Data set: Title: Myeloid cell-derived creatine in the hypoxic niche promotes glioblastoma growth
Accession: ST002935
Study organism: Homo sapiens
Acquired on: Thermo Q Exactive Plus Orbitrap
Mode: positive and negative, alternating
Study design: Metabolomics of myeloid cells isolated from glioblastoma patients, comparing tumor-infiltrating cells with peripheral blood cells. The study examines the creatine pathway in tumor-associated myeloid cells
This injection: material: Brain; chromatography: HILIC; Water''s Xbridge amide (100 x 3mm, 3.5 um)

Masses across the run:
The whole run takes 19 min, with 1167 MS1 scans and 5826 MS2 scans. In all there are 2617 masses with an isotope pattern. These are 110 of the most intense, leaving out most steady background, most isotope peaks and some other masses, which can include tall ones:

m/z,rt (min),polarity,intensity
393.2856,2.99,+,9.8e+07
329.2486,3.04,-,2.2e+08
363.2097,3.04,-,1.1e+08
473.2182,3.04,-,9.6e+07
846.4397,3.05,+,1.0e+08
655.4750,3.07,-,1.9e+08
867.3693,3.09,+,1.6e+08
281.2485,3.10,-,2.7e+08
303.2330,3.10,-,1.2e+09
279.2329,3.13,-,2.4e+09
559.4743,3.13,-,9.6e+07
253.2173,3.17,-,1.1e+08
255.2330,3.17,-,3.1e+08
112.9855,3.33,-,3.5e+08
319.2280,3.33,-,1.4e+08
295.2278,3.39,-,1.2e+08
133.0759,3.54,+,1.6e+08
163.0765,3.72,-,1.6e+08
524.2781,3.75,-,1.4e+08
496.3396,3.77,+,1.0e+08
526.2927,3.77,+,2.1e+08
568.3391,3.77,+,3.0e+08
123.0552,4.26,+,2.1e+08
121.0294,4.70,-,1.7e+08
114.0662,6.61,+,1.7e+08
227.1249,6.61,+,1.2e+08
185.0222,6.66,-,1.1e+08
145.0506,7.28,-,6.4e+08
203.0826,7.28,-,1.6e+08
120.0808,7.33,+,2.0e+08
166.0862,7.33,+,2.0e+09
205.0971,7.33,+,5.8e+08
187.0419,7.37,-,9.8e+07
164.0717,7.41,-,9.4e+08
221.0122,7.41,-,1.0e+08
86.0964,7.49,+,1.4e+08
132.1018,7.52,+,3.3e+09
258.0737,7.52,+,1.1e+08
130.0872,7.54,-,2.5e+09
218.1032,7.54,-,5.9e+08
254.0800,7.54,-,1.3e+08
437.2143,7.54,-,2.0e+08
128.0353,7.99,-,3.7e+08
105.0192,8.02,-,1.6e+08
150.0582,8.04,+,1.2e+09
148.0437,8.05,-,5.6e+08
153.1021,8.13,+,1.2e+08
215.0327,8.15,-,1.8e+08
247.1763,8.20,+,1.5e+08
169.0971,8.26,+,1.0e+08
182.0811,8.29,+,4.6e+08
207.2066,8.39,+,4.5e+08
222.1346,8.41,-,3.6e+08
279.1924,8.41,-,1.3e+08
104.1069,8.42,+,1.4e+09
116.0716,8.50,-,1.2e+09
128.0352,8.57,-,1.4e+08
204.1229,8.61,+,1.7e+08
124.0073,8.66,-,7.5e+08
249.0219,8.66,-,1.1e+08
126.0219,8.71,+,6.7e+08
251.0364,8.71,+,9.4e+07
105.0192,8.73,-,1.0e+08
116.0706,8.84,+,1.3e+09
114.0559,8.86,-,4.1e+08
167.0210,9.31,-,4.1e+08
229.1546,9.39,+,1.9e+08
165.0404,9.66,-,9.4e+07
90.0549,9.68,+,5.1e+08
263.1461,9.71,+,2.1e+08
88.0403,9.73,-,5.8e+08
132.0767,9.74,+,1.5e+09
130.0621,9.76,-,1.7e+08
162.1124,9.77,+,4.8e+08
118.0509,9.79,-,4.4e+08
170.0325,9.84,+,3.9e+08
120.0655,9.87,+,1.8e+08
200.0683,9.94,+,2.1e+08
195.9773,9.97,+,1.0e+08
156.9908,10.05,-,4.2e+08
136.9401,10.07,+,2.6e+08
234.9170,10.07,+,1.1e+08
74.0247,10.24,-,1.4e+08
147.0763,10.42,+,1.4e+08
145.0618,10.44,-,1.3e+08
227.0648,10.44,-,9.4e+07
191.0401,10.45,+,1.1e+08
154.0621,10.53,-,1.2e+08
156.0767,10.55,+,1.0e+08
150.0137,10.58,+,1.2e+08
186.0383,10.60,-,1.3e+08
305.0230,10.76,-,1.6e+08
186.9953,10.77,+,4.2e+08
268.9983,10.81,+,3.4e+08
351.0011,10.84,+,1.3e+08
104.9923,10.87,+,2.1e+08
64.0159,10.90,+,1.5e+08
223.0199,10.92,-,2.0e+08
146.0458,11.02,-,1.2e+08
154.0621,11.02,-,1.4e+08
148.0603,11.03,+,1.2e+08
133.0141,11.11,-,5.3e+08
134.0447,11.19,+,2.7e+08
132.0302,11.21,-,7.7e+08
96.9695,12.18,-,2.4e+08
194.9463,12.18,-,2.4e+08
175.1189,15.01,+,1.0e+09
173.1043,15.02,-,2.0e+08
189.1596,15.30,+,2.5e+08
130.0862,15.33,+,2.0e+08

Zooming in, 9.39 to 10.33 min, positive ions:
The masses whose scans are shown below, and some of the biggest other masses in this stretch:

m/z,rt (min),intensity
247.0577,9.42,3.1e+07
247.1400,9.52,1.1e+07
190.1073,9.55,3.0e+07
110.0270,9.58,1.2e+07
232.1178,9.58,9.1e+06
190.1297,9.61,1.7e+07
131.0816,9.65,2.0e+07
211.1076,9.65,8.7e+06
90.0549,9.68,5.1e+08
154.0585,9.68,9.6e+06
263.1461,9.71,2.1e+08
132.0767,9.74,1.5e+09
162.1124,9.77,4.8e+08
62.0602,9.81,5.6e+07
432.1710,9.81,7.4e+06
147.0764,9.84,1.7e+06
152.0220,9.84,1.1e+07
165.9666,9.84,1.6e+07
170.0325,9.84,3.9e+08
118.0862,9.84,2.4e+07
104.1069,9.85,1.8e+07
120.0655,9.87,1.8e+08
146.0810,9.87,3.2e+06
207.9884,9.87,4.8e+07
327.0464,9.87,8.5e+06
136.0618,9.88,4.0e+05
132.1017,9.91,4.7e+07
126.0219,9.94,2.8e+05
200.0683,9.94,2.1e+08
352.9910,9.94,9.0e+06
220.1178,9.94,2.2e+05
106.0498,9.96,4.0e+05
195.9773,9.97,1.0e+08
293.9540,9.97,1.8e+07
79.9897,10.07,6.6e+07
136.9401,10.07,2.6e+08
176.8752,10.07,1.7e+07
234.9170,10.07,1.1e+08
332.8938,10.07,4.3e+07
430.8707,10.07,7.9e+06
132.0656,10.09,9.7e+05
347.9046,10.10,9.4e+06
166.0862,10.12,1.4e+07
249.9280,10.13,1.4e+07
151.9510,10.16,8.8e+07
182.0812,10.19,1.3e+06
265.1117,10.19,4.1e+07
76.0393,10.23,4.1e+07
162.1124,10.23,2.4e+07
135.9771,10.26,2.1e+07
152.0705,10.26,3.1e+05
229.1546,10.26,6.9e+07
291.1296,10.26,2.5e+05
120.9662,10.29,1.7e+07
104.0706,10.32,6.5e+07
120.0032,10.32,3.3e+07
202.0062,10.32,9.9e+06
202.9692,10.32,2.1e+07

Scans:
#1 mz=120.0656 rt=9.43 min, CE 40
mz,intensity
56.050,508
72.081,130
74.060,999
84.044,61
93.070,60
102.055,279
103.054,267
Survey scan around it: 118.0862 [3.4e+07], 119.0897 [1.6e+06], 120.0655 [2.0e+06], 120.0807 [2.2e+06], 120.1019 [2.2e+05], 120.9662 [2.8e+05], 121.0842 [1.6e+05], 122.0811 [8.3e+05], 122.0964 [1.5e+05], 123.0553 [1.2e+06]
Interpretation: C4H10NO3+; most likely C4H9NO3 as [M+H]+. No structure assigned. Confidence 0.98. Likely class: Carboxylic acids and derivatives.
Candidates for C4H9NO3 [M+H]+, with the chance of each: threonine, CC(O)C(N)C(=O)O: 0.16 | other: 0.84
Peak formulas, by exact mass: 56.050 C3H6N+ (loss of CH2O2 + H2O) | 74.060 C3H8NO+ (loss of CH2O2) | 84.044 C4H6NO+ (loss of 2 H2O) | 102.055 C4H8NO2+ (loss of H2O)

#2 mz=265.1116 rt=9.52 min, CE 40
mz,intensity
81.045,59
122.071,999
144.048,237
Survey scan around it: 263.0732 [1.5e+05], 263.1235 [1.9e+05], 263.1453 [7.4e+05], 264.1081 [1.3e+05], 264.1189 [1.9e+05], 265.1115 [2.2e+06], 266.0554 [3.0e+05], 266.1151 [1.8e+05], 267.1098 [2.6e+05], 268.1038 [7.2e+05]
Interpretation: Composition C12H17N4OS+; not identified further. Confidence 1.00. Likely class: Diazines.
Peak formulas, by exact mass: 81.045 C4H5N2+ (loss of C8H12N2OS) | 122.071 C6H8N3+ (loss of C6H9NOS) | 144.048 C6H10NOS+ (loss of C6H7N3)

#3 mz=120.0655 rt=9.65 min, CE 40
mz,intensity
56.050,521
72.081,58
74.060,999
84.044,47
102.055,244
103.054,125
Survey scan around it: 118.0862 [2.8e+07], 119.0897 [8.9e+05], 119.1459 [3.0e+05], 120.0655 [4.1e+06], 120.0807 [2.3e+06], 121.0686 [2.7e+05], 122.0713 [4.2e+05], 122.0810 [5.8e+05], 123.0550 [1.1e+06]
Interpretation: C4H10NO3+; most likely C4H9NO3 as [M+H]+. No structure assigned. Confidence 1.00. Likely class: Carboxylic acids and derivatives.
Candidates for C4H9NO3 [M+H]+, with the chance of each: threonine, CC(O)C(N)C(=O)O: 0.16 | other: 0.84
Peak formulas, by exact mass: 56.050 C3H6N+ (loss of CH2O2 + H2O) | 74.060 C3H8NO+ (loss of CH2O2) | 84.044 C4H6NO+ (loss of 2 H2O) | 102.055 C4H8NO2+ (loss of H2O)

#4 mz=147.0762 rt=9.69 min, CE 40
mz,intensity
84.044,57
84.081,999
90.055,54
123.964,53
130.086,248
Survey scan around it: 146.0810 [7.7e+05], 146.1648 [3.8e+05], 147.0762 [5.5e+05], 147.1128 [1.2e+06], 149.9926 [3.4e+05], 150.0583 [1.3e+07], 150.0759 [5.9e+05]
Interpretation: Composition C5H11N2O3+; not identified further. The spectrum may be mixed.

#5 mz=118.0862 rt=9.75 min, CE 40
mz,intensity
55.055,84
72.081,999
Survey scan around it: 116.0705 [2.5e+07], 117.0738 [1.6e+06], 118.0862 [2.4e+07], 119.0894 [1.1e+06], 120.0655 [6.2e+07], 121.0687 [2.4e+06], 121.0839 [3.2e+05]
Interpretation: Composition C5H12NO2+; not identified further. Confidence 1.00. Likely class: Carboxylic acids and derivatives.
Peak formulas, by exact mass: 55.055 C4H7+ (loss of CH5NO2) | 72.081 C4H10N+ (loss of CH2O2)

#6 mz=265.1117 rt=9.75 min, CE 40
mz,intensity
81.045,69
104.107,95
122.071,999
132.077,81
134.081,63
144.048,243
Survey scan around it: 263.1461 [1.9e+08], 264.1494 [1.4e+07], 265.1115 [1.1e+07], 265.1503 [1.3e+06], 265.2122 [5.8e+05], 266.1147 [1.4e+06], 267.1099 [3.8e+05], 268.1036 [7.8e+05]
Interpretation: Composition C12H17N4OS+; not identified further. Confidence 1.00. Likely class: Diazines.
Peak formulas, by exact mass: 81.045 C4H5N2+ (loss of C8H12N2OS) | 122.071 C6H8N3+ (loss of C6H9NOS) | 144.048 C6H10NOS+ (loss of C6H7N3)

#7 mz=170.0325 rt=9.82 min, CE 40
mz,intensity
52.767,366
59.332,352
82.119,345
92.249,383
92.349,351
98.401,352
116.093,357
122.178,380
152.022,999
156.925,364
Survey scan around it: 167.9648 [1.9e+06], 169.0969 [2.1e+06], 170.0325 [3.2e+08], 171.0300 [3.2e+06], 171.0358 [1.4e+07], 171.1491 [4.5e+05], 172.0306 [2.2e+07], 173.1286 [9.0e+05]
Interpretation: Composition C4H9KN3O2+; not identified further. Another ion of the same compound would help confirm this. Some main peaks are unassigned, so the spectrum may be mixed.

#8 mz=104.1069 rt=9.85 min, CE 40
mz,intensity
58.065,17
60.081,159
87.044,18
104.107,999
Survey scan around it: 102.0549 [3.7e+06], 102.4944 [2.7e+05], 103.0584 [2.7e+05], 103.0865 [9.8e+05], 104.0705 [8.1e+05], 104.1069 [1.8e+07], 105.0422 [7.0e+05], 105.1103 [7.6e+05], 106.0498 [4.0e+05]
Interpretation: Tentatively Choline, C[N+](C)(C)CCO or a related isomer (C5H14NO, [M]+). Confidence 0.62. Likely class: Organonitrogen compounds.
Candidates for C5H14NO [M]+, with the chance of each: Choline, C[N+](C)(C)CCO: 0.46 | other: 0.54
Peak formulas, by exact mass: 58.065 C3H8N+ (loss of C2H6O) | 60.081 C3H10N+ (loss of C2H4O) | 104.107 C5H14NO+ (precursor)

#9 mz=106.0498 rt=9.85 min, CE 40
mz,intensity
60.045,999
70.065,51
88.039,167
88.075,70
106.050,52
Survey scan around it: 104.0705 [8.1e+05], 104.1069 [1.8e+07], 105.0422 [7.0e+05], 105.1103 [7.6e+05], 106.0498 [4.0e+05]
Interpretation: Composition C3H8NO3+; not identified further. Confidence 1.00. Likely class: Carboxylic acids and derivatives.
Peak formulas, by exact mass: 60.045 C2H6NO+ (loss of CH2O2) | 88.039 C3H6NO2+ (loss of H2O) | 106.050 C3H8NO3+ (precursor)

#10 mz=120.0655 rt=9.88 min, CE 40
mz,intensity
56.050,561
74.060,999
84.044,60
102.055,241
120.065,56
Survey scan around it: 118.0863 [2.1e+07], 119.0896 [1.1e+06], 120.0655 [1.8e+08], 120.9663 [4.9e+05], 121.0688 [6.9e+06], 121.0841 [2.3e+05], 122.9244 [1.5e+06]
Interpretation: C4H10NO3+; most likely C4H9NO3 as [M+H]+. No structure assigned. Confidence 1.00. Likely class: Carboxylic acids and derivatives.
Candidates for C4H9NO3 [M+H]+, with the chance of each: threonine, CC(O)C(N)C(=O)O: 0.16 | other: 0.84
Peak formulas, by exact mass: 56.050 C3H6N+ (loss of CH2O2 + H2O) | 74.060 C3H8NO+ (loss of CH2O2) | 84.044 C4H6NO+ (loss of 2 H2O) | 102.055 C4H8NO2+ (loss of H2O) | 120.065 C4H10NO3+ (precursor)

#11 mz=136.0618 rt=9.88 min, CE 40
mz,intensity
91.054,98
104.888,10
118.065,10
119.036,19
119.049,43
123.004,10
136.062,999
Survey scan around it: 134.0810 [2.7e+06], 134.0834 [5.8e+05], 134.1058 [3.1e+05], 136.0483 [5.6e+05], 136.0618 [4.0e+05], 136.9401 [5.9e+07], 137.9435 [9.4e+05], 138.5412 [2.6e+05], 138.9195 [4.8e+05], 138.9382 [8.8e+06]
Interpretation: Composition C5H6N5+; not identified further. Possibly formed in the source. The spectrum may be mixed.

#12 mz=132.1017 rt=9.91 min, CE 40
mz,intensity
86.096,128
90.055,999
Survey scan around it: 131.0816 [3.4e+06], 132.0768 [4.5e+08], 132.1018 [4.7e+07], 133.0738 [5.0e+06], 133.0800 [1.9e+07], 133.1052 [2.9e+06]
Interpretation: C6H14NO2+; most likely C6H13NO2 as [M+H]+. No structure assigned. Confidence 0.98. Likely class: Carboxylic acids and derivatives.
Candidates for C6H13NO2 [M+H]+, with the chance of each: 2-(propan-2-ylamino)propanoic acid, CC(C)NC(C)C(=O)O: 0.05 | Leucine, CC(C)CC(N)C(=O)O: 0.05 | other: 0.90
Peak formulas, by exact mass: 86.096 C5H12N+ (loss of CH2O2) | 90.055 C3H8NO2+ (loss of C3H6)

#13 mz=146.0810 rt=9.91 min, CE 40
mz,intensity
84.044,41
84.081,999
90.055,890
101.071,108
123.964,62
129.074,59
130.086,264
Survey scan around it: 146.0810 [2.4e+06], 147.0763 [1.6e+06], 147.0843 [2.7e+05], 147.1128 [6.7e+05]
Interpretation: Ion formula probably C6H12NO3+. The call may need more than this one scan. Confidence 0.84.
Peak formulas, by exact mass: 84.044 C4H6NO+ (loss of C2H6O2) | 84.081 C5H10N+ (loss of CH2O3) | 90.055 C3H8NO2+ (loss of C3H4O)

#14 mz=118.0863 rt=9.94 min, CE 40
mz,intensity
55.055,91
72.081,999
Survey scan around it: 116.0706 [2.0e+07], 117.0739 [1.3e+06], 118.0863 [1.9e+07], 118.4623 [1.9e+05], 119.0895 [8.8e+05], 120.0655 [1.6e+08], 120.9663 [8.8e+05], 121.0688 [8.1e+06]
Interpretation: Composition C5H12NO2+; not identified further. Confidence 1.00. Likely class: Carboxylic acids and derivatives.
Peak formulas, by exact mass: 55.055 C4H7+ (loss of CH5NO2) | 72.081 C4H10N+ (loss of CH2O2)

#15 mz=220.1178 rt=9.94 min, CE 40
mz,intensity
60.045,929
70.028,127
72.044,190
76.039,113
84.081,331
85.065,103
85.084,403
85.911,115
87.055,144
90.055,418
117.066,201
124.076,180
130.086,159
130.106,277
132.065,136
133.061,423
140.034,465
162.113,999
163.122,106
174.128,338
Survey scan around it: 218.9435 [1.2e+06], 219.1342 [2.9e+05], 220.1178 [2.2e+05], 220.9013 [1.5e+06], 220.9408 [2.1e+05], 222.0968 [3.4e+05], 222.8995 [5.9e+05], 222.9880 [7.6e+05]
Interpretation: Composition C9H18NO5+; not identified further. Confidence 0.91.
Peak formulas, by exact mass: 60.045 C2H6NO+ (loss of C7H12O4) | 70.028 C3H4NO+ (loss of C6H14O4) | 72.044 C3H6NO+ (loss of C6H12O4) | 76.039 C2H6NO2+ (loss of C7H12O3) | 84.081 C5H10N+ (loss of C4H8O5) | 85.065 C5H9O+ (loss of C4H9NO4) | 90.055 C3H8NO2+ (loss of C6H10O3) | 124.076 C7H10NO+ | 130.086 C6H12NO2+ (loss of C3H6O3) | 132.065 C5H10NO3+ (loss of C4H8O2) | 140.034 C6H6NO3+ | 162.113 C7H16NO3+ (loss of C2H2O2)

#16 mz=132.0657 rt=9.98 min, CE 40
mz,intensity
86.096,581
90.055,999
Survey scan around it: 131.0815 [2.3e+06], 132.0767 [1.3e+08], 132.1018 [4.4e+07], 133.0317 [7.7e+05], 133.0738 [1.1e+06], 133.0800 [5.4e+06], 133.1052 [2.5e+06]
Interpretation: C5H10NO3+; most likely C5H9NO3 as [M+H]+. No structure assigned. Confidence 0.94. Likely class: Carboxylic acids and derivatives.
Candidates for C5H9NO3 [M+H]+, with the chance of each: N-acetylalanine, CC(=O)NC(C)C(=O)O: 0.49 | other: 0.51
Peak formulas, by exact mass: 90.055 C3H8NO2+ (loss of C2H2O)

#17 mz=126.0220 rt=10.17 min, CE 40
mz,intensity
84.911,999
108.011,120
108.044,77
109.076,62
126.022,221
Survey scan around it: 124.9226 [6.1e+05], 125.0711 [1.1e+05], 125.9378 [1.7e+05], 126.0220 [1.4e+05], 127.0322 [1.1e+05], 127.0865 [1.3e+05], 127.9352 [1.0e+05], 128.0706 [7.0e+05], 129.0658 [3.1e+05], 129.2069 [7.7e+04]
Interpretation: Ion formula probably C2H8NO3S+. The call may need more than this one scan. Some main peaks are unassigned, so the spectrum may be mixed. The spectrum may be mixed.

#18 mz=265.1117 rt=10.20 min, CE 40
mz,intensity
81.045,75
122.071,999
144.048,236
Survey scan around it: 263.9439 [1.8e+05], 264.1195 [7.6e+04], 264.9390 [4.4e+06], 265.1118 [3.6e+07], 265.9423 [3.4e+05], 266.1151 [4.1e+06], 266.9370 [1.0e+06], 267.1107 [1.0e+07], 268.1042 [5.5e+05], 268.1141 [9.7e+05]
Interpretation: Composition C12H17N4OS+; not identified further. Confidence 1.00. Likely class: Diazines.
Peak formulas, by exact mass: 81.045 C4H5N2+ (loss of C8H12N2OS) | 122.071 C6H8N3+ (loss of C6H9NOS) | 144.048 C6H10NOS+ (loss of C6H7N3)

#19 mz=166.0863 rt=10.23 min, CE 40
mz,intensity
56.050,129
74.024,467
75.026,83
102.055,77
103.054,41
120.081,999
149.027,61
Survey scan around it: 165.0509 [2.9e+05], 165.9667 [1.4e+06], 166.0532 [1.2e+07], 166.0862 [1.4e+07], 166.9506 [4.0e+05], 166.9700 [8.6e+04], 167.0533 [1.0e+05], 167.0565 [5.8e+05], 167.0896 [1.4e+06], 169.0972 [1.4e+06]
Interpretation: Composition C9H12NO2+; not identified further. A better scan would help confirm this. Confidence 0.98. The spectrum may be mixed.
Peak formulas, by exact mass: 56.050 C3H6N+ (loss of C6H6O2) | 74.024 C2H4NO2+ (loss of C7H8) | 102.055 C4H8NO2+ (loss of C5H4) | 103.054 C8H7+ (loss of CH5NO2) | 120.081 C8H10N+ (loss of CH2O2)

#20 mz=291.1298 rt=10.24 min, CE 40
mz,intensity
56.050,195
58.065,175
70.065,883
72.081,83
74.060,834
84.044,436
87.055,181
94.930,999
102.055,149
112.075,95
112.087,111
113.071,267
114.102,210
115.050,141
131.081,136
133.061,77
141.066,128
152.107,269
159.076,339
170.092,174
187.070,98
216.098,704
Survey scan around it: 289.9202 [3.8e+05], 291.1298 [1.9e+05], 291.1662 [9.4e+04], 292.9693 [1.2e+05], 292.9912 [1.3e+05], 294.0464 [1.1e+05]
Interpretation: Ion formula probably C10H19N4O6+. Confidence 0.57.
Peak formulas, by exact mass: 56.050 C3H6N+ | 58.065 C3H8N+ | 70.065 C4H8N+ | 72.081 C4H10N+ | 74.060 C3H8NO+ | 84.044 C4H6NO+ | 87.055 C3H7N2O+ | 102.055 C4H8NO2+ (loss of C6H11N3O4) | 112.075 C6H10NO+ (loss of C4H9N3O5) | 112.087 C5H10N3+ (loss of C5H9NO6) | 113.071 C5H9N2O+ (loss of C5H10N2O5) | 114.102 C5H12N3+ (loss of C5H7NO6) | 115.050 C4H7N2O2+ (loss of C6H12N2O4) | 131.081 C5H11N2O2+ (loss of C5H8N2O4) | 133.061 C4H9N2O3+ (loss of C6H10N2O3) | 141.066 C6H9N2O2+ (loss of C4H10N2O4) | 152.107 C9H14NO+ (loss of CH5N3O5) | 159.076 C6H11N2O3+ (loss of C4H8N2O3) | 170.092 C7H12N3O2+ (loss of C3H7NO4) | 187.070 C7H11N2O4+ (loss of C3H8N2O2) | 216.098 C8H14N3O4+ (loss of C2H5NO2)

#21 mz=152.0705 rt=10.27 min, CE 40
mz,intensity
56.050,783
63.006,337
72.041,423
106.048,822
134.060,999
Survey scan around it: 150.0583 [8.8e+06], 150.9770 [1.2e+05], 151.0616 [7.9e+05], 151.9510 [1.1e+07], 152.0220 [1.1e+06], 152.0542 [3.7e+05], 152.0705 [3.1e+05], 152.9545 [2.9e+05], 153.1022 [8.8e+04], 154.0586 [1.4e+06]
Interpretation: C8H10NO2+; most likely C8H9NO2 as [M+H]+. No structure assigned. Confidence 0.81. The spectrum may be mixed.
Candidates for C8H9NO2 [M+H]+, with the chance of each: 2-Amino-3-methylbenzoic acid, Cc1cccc(C(=O)O)c1N: 0.28 | other: 0.72
Peak formulas, by exact mass: 56.050 C3H6N+ (loss of C5H4O2) | 134.060 C8H8NO+ (loss of H2O)

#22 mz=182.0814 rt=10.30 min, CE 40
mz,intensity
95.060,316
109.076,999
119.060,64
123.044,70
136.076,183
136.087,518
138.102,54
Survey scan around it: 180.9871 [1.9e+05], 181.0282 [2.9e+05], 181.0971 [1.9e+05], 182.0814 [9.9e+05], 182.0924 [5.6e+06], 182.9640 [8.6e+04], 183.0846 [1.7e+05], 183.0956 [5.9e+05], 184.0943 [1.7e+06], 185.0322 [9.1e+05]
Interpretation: Composition C9H12NO3+; not identified further. Some main peaks are unassigned, so the spectrum may be mixed. The spectrum may be mixed.

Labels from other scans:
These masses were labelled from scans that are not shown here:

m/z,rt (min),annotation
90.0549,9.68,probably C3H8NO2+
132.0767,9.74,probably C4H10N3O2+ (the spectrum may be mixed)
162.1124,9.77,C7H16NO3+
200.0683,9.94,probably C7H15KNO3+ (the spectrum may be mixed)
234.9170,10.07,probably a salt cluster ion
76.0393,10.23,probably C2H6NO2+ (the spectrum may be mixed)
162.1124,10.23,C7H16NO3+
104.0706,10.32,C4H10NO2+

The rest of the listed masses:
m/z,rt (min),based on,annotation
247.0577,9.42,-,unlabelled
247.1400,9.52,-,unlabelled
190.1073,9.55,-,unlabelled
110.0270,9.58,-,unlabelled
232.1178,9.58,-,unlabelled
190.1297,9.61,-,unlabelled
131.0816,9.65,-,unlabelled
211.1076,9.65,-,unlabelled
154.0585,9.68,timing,probably [M+Na]+ of the molecule that gives 132.0767 (C4H9N3O2)
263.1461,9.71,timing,probably [2M+H]+ of the molecule that gives 132.0767 (C4H9N3O2)
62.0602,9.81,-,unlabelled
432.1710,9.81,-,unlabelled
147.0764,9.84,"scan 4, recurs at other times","probably C5H11N2O3+ (the spectrum may be mixed) (perhaps background, or a peak's tail)"
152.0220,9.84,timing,probably an in-source fragment of the molecule that gives 170.0325 (C4H9KN3O2+)
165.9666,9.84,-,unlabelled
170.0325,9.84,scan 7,probably C4H9KN3O2+ (the spectrum may be mixed)
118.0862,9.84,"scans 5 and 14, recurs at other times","C5H12NO2+ (perhaps background, or a peak's tail)"
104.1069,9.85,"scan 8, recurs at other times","tentatively Choline or an isomer, C5H14NO [M]+ (perhaps background, or a peak's tail)"
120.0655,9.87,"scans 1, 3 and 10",probably C4H9NO3 [M+H]+
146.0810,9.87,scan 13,tentatively C6H12NO3+
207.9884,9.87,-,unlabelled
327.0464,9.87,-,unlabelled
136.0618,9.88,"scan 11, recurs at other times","probably C5H6N5+ (the spectrum may be mixed) (perhaps background, or a peak's tail)"
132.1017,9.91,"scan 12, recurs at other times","probably C6H13NO2 [M+H]+ (perhaps background, or a peak's tail)"
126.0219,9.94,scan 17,tentatively C2H8NO3S+ (the spectrum may be mixed)
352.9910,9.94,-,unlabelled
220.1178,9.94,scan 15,C9H18NO5+
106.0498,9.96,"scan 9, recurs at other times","C3H8NO3+ (perhaps background, or a peak's tail)"
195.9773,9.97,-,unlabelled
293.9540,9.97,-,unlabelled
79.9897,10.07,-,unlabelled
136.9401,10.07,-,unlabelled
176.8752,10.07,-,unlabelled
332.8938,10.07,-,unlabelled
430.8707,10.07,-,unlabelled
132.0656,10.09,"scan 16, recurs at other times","probably C5H9NO3 [M+H]+ (perhaps background, or a peak's tail)"
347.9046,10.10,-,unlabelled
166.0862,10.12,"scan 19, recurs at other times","probably C9H12NO2+ (the spectrum may be mixed) (perhaps background, or a peak's tail)"
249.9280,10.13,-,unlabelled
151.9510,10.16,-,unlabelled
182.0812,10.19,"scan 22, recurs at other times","probably C9H12NO3+ (the spectrum may be mixed) (perhaps background, or a peak's tail)"
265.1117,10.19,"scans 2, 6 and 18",C12H17N4OS+
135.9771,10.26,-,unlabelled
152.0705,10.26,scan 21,probably C8H9NO2 [M+H]+ (the spectrum may be mixed)
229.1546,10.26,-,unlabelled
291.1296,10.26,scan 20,tentatively C10H19N4O6+
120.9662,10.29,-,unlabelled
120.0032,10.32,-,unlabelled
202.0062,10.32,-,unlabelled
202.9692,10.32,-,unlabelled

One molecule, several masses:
- At 9.74 min, 3 masses probably come from one molecule, C4H9N3O2: 132.0767 [M+H]+, 154.0585 [M+Na]+ and 263.1461 [2M+H]+.